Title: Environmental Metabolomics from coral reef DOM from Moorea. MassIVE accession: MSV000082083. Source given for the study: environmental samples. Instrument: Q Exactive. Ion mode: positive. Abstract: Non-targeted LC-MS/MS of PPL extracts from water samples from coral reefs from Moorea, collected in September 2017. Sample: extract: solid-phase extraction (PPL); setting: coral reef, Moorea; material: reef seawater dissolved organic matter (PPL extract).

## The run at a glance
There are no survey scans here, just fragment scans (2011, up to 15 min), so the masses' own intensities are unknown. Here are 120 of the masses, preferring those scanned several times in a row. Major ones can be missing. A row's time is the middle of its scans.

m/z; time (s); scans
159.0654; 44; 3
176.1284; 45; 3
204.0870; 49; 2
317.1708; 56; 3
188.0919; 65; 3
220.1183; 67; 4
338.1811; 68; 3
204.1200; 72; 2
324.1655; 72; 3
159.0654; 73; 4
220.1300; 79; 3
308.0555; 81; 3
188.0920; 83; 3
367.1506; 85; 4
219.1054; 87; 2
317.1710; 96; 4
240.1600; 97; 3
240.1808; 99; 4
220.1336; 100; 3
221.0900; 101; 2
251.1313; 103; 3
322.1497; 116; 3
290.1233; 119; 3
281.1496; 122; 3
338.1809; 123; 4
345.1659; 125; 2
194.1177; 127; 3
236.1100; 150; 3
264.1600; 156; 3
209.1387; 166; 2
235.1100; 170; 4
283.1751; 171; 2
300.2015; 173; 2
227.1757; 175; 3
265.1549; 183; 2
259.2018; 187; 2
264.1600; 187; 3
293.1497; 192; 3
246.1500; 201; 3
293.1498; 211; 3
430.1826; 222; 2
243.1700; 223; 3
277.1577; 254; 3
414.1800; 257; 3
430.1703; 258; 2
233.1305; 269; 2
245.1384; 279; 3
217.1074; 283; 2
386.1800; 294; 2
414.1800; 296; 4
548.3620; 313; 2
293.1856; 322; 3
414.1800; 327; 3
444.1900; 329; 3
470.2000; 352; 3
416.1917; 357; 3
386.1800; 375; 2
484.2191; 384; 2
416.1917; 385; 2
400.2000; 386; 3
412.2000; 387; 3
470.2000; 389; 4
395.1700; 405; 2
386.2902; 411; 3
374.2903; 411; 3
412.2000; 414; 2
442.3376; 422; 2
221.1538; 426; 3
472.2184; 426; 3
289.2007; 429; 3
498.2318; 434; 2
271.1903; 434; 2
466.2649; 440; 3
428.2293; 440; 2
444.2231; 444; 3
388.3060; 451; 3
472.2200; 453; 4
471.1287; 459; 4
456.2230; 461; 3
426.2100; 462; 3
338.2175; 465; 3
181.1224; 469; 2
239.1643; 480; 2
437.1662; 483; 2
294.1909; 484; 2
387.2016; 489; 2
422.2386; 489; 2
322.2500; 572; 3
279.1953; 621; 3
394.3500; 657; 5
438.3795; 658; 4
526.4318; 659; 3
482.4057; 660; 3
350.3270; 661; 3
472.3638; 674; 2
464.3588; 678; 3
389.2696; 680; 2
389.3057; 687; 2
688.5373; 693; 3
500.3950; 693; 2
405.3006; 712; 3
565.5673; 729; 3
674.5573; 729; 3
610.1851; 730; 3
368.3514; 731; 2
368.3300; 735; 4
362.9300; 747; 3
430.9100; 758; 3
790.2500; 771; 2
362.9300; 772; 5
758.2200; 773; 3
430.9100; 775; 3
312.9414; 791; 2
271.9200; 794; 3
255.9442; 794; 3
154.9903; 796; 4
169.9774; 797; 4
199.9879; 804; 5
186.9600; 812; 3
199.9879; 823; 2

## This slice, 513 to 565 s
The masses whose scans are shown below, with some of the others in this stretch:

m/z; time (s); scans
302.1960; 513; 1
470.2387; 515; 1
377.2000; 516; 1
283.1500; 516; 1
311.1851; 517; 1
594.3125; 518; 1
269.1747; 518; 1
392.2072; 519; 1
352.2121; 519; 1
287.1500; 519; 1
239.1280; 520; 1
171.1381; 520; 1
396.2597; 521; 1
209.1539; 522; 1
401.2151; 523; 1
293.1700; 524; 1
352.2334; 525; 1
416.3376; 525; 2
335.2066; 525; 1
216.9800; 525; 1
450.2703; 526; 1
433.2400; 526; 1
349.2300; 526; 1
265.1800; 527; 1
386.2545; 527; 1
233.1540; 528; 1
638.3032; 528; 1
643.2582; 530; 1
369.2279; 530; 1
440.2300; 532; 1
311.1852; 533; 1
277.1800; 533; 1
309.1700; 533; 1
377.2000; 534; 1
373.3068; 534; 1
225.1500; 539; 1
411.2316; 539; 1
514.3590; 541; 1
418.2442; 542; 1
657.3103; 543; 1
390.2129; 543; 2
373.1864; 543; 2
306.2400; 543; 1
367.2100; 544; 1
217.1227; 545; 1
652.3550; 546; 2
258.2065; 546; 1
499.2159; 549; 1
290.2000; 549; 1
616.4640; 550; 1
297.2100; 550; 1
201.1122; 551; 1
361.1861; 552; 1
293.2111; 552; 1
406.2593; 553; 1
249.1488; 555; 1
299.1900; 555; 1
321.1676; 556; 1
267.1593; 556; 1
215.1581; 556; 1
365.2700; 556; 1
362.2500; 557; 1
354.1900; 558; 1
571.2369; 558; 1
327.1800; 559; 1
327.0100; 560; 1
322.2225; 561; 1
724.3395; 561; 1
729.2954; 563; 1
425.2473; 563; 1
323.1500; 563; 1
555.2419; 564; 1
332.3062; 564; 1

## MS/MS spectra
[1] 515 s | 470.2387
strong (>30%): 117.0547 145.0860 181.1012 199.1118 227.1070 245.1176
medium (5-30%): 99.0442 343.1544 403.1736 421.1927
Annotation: Composition C23H36NO9+; not identified further. Estimated probability 1.00.

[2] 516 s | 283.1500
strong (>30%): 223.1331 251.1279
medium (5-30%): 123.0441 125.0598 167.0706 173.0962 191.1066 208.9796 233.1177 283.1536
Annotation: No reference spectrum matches. No formula scored well.

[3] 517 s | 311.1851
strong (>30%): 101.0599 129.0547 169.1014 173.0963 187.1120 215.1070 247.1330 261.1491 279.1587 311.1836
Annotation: Likely calcium adduct ion: CaC11H31N2O5+. Estimated probability 0.53.

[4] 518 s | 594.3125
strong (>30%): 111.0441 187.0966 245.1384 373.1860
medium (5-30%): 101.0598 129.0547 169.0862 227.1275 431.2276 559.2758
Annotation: Likely formula C27H44O13 ([M+NH4]+, ion C27H48NO13+). Estimated probability 0.98. Likely class: Carboxylic acids and derivatives.

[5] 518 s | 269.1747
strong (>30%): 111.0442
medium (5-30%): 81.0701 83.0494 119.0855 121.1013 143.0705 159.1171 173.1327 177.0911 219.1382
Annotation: Likely formula C15H24O4 ([M+H]+, ion C15H25O4+). Estimated probability 0.75.

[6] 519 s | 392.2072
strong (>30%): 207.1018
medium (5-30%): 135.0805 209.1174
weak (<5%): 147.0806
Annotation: Composition C21H30NO6+; not identified further. Estimated probability 1.00. Likely class: Benzene and substituted derivatives.

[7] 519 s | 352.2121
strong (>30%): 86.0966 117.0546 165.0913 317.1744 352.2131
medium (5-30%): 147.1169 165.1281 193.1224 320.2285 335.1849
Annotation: Composition C19H30NO5+; not identified further. Estimated probability 1.00.

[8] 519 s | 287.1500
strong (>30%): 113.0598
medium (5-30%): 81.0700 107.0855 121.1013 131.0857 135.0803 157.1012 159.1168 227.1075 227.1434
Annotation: [M+H]+ of C14H22O6; best candidate, uncertain: C=C(C)C(=O)OCCOCCOCCOC(=O)C(=C)C. This scan alone may not settle the call. Estimated probability 0.59.
Chance of each structure for C14H22O6 [M+H]+:
0.59 C=C(C)C(=O)OCCOCCOCCOC(=O)C(=C)C
0.41 other

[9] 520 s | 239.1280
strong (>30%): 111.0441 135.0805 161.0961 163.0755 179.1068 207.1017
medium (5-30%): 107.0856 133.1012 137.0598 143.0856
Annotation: Likely formula C13H18O4 ([M+H]+, ion C13H19O4+). Estimated probability 0.81.

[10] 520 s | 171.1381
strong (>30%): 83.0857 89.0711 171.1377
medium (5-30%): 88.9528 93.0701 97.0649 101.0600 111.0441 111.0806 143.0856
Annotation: Likely formula C10H18O2 ([M+H]+, ion C10H19O2+).

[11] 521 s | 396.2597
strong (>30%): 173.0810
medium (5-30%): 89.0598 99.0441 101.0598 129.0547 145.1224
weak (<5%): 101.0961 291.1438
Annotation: Likely formula C18H34O8 ([M+NH4]+, ion C18H38NO8+). Estimated probability 1.00.
Chance of each structure for C18H34O8 [M+NH4]+:
0.19 CCCCOCCOCCOCCOCCOC(=O)CCCC(=O)OC (in silico)
0.81 other

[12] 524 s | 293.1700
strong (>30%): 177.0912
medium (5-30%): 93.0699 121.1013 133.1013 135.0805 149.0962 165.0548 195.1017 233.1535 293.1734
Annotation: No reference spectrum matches. No formula scored well. Low-mass fragments fit 149.0962 C10H13O+, 135.0805 C9H11O+, 133.1013 C10H13+, 121.1013 C9H13+, 93.0699 C7H9+.

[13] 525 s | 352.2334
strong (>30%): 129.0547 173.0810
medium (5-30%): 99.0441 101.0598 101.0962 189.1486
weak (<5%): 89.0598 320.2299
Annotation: Likely formula C16H30O7 ([M+NH4]+, ion C16H34NO7+). Estimated probability 0.98.
Chance of each structure for C16H30O7 [M+NH4]+:
0.18 CCCCOCCOCCOCCOC(=O)CCCC(=O)OC (in silico)
0.82 other

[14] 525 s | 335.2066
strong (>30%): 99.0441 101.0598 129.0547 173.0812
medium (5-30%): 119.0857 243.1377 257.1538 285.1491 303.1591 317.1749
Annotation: Appears at about the same time as scan 13, and the two masses fit one molecule, C16H30O7, as [M+NH4]+ there and [M+H]+ here. The ion is then C16H31O7+.
Chance of each structure for C16H30O7 [M+H]+:
0.13 CCCCOCCOCCOCCOC(=O)CCCC(=O)OC (in silico)
0.87 other

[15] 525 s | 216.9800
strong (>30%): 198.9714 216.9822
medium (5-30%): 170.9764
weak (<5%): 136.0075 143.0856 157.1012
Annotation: Likely formula C9H6Cl2O2 ([M+H]+, ion C9H7Cl2O2+). Estimated probability 0.88.

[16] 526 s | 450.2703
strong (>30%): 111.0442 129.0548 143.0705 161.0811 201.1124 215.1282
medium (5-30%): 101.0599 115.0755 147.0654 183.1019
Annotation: Likely formula C21H36O9 ([M+NH4]+, ion C21H40NO9+). Estimated probability 0.98.

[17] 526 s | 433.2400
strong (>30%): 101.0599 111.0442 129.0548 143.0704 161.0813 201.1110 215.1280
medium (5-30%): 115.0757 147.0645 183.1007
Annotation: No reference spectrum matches. No formula scored well. Low-mass fragments fit 161.0813 C7H13O4+, 143.0704 C7H11O3+, 129.0548 C6H9O3+, 111.0442 C6H7O2+, 101.0599 C5H9O2+.

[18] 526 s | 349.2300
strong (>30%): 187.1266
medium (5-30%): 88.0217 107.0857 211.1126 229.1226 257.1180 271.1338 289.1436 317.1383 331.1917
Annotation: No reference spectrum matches. No formula scored well. Low-mass fragments fit 107.0857 C8H11+.

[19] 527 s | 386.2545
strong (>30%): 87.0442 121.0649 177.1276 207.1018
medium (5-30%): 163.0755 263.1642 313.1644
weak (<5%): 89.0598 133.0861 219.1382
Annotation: Likely Cc1cc(CCC(=O)OCCOCCOCCO)cc(C(C)(C)C)c1O (C20H32O6, [M+NH4]+). Estimated probability 0.80.
Chance of each structure for C20H32O6 [M+NH4]+:
0.80 Cc1cc(CCC(=O)OCCOCCOCCO)cc(C(C)(C)C)c1O
0.20 other

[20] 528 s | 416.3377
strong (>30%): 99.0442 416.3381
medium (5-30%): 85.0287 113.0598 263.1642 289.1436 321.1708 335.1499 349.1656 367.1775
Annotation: Composition C23H46NO5+; not identified further. Estimated probability 0.91.

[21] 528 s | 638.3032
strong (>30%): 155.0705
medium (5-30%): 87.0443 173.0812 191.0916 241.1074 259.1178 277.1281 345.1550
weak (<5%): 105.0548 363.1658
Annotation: Likely CC(O)CC(=O)OC(C)CC(=O)OC(C)CC(=O)OC(C)CC(=O)OC(C)CC(=O)OC(C)CC(=O)OC(C)CC(=O)O (C28H44O15, [M+NH4]+). Estimated probability 0.75.
Chance of each structure for C28H44O15 [M+NH4]+:
0.75 CC(O)CC(=O)OC(C)CC(=O)OC(C)CC(=O)OC(C)CC(=O)OC(C)CC(=O)OC(C)CC(=O)OC(C)CC(=O)O
0.25 other

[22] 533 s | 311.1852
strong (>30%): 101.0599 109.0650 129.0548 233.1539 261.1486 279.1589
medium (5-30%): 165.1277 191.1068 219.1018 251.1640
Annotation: Likely formula C17H26O5 ([M+H]+, ion C17H27O5+). Estimated probability 0.80.

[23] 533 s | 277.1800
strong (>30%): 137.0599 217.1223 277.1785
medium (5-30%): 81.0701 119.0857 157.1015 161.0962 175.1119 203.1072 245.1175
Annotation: Composition C17H25O3+; not identified further. May be an in-source fragment. Estimated probability 1.00.

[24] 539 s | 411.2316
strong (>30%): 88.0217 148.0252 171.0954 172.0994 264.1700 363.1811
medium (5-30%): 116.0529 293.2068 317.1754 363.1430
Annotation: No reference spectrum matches. No formula scored well.

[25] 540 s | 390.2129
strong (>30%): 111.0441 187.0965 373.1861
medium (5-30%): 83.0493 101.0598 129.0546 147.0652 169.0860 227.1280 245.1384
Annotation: Composition C18H32NO8+; not identified further. Estimated probability 1.00. Likely class: Carboxylic acids and derivatives.

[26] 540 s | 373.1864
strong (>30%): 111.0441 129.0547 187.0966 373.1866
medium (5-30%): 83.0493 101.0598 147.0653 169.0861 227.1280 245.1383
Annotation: Composition C18H29O8+; not identified further. Estimated probability 0.96.

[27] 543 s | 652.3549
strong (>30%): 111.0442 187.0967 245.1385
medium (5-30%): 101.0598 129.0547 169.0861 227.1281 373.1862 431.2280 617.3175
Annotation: Likely formula C30H50O14 ([M+NH4]+, ion C30H54NO14+). Estimated probability 0.92.

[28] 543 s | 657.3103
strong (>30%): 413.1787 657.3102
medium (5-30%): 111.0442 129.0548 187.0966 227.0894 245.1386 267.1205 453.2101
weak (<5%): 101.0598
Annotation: Elutes with scan 27, and the two masses fit one molecule, C30H50O14, as [M+NH4]+ there and [M+Na]+ here. So this ion is probably C30H50NaO14+.

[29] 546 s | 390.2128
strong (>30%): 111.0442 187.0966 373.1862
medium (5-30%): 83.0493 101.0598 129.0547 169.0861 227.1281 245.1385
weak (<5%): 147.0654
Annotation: Composition C18H32NO8+; not identified further. Estimated probability 1.00. Likely class: Carboxylic acids and derivatives.

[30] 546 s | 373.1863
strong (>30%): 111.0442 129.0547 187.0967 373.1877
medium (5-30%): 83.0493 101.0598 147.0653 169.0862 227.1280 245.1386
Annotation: Composition C18H29O8+; not identified further. Estimated probability 0.96.

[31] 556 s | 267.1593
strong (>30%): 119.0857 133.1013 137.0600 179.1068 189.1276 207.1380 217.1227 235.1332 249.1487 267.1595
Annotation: Composition C15H23O4+; not identified further. Estimated probability 0.99.

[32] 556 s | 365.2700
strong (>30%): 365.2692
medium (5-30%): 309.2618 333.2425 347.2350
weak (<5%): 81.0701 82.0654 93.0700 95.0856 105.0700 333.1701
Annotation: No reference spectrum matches. No formula scored well. Low-mass fragments fit 105.0700 C8H9+, 95.0856 C7H11+, 93.0700 C7H9+, 82.0654 C5H8N+, 81.0701 C6H9+.

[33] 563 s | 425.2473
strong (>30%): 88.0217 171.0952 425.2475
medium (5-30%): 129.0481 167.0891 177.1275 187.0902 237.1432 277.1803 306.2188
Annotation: Best ion formula, uncertain: C22H37N2O4S+. Estimated probability 0.72.

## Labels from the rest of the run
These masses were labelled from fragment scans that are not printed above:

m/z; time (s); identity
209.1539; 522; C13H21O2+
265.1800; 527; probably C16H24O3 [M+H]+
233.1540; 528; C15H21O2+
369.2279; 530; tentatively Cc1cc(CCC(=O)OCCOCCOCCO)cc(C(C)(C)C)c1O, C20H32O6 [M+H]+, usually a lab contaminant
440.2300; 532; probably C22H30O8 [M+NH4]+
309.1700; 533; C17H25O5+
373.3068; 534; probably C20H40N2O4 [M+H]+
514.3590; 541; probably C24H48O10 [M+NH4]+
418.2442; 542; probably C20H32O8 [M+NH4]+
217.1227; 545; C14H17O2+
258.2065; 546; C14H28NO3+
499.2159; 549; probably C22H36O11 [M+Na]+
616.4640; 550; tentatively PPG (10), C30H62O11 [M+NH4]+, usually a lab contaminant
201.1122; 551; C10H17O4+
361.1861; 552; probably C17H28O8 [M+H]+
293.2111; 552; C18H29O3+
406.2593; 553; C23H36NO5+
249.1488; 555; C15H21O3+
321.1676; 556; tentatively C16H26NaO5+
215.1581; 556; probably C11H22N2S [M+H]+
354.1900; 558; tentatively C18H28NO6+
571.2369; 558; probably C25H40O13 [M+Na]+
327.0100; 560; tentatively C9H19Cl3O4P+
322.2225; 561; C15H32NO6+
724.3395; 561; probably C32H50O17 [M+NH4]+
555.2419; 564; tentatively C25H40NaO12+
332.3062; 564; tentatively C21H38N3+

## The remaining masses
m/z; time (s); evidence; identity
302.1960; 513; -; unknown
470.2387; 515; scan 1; C23H36NO9+
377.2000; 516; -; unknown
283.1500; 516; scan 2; unknown
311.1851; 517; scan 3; probably a calcium adduct ion
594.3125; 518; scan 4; probably C27H44O13 [M+NH4]+
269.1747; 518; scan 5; probably C15H24O4 [M+H]+
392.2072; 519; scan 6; C21H30NO6+
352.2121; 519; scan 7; C19H30NO5+
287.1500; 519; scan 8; tentatively C=C(C)C(=O)OCCOCCOCCOC(=O)C(=C)C, C14H22O6 [M+H]+, usually a lab contaminant
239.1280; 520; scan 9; probably C13H18O4 [M+H]+
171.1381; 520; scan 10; probably C10H18O2 [M+H]+
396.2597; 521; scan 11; probably C18H34O8 [M+NH4]+
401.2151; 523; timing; probably [M+Na]+ of the molecule that gives 396.2597 (C18H34O8)
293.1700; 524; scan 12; unknown
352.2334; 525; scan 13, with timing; probably [M+NH4]+ of the molecule that gives 335.2066 (C16H30O7)
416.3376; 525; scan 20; C23H46NO5+
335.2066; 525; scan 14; probably C16H30O7 [M+H]+
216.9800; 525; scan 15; probably C9H6Cl2O2 [M+H]+
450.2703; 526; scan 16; probably C21H36O9 [M+NH4]+
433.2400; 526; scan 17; unknown
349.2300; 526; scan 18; unknown
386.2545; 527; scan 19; likely Cc1cc(CCC(=O)OCCOCCOCCO)cc(C(C)(C)C)c1O, C20H32O6 [M+NH4]+, usually a lab contaminant
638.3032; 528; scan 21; likely CC(O)CC(=O)OC(C)CC(=O)OC(C)CC(=O)OC(C)CC(=O)OC(C)CC(=O)OC(C)CC(=O)OC(C)CC(=O)O, C28H44O15 [M+NH4]+, usually a lab contaminant
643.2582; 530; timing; probably [M+Na]+ of the molecule that gives 638.3032 (C28H44O15), usually a lab contaminant
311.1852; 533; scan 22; probably C17H26O5 [M+H]+
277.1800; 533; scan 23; C17H25O3+
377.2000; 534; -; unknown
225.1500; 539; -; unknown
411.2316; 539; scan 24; unknown
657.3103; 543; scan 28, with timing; probably [M+Na]+ of the molecule that gives 652.3550 (C30H50O14)
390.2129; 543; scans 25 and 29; C18H32NO8+
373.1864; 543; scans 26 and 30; C18H29O8+
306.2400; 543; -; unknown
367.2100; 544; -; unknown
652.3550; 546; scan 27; probably C30H50O14 [M+NH4]+
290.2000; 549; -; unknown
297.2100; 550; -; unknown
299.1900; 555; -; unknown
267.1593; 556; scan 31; C15H23O4+
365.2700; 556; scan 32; unknown
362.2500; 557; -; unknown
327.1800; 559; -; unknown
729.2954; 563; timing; probably [M+Na]+ of the molecule that gives 724.3395 (C32H50O17)
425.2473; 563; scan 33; tentatively C22H37N2O4S+
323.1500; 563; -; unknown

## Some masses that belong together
- At 521 s, 2 masses probably come from one molecule, C18H34O8: 396.2597 [M+NH4]+ and 401.2151 [M+Na]+.
- At 525 s, 2 masses probably come from one molecule, C16H30O7: 335.2066 [M+H]+ and 352.2334 [M+NH4]+.
- At 528 s, 2 masses probably come from one molecule, likely CC(O)CC(=O)OC(C)CC(=O)OC(C)CC(=O)OC(C)CC(=O)OC(C)CC(=O)OC(C)CC(=O)OC(C)CC(=O)O (C28H44O15), usually a lab contaminant: 638.3032 [M+NH4]+ and 643.2582 [M+Na]+.
- At 546 s, 2 masses probably come from one molecule, C30H50O14: 652.3550 [M+NH4]+ and 657.3103 [M+Na]+.
- At 561 s, 2 masses probably come from one molecule, C32H50O17: 724.3395 [M+NH4]+ and 729.2954 [M+Na]+.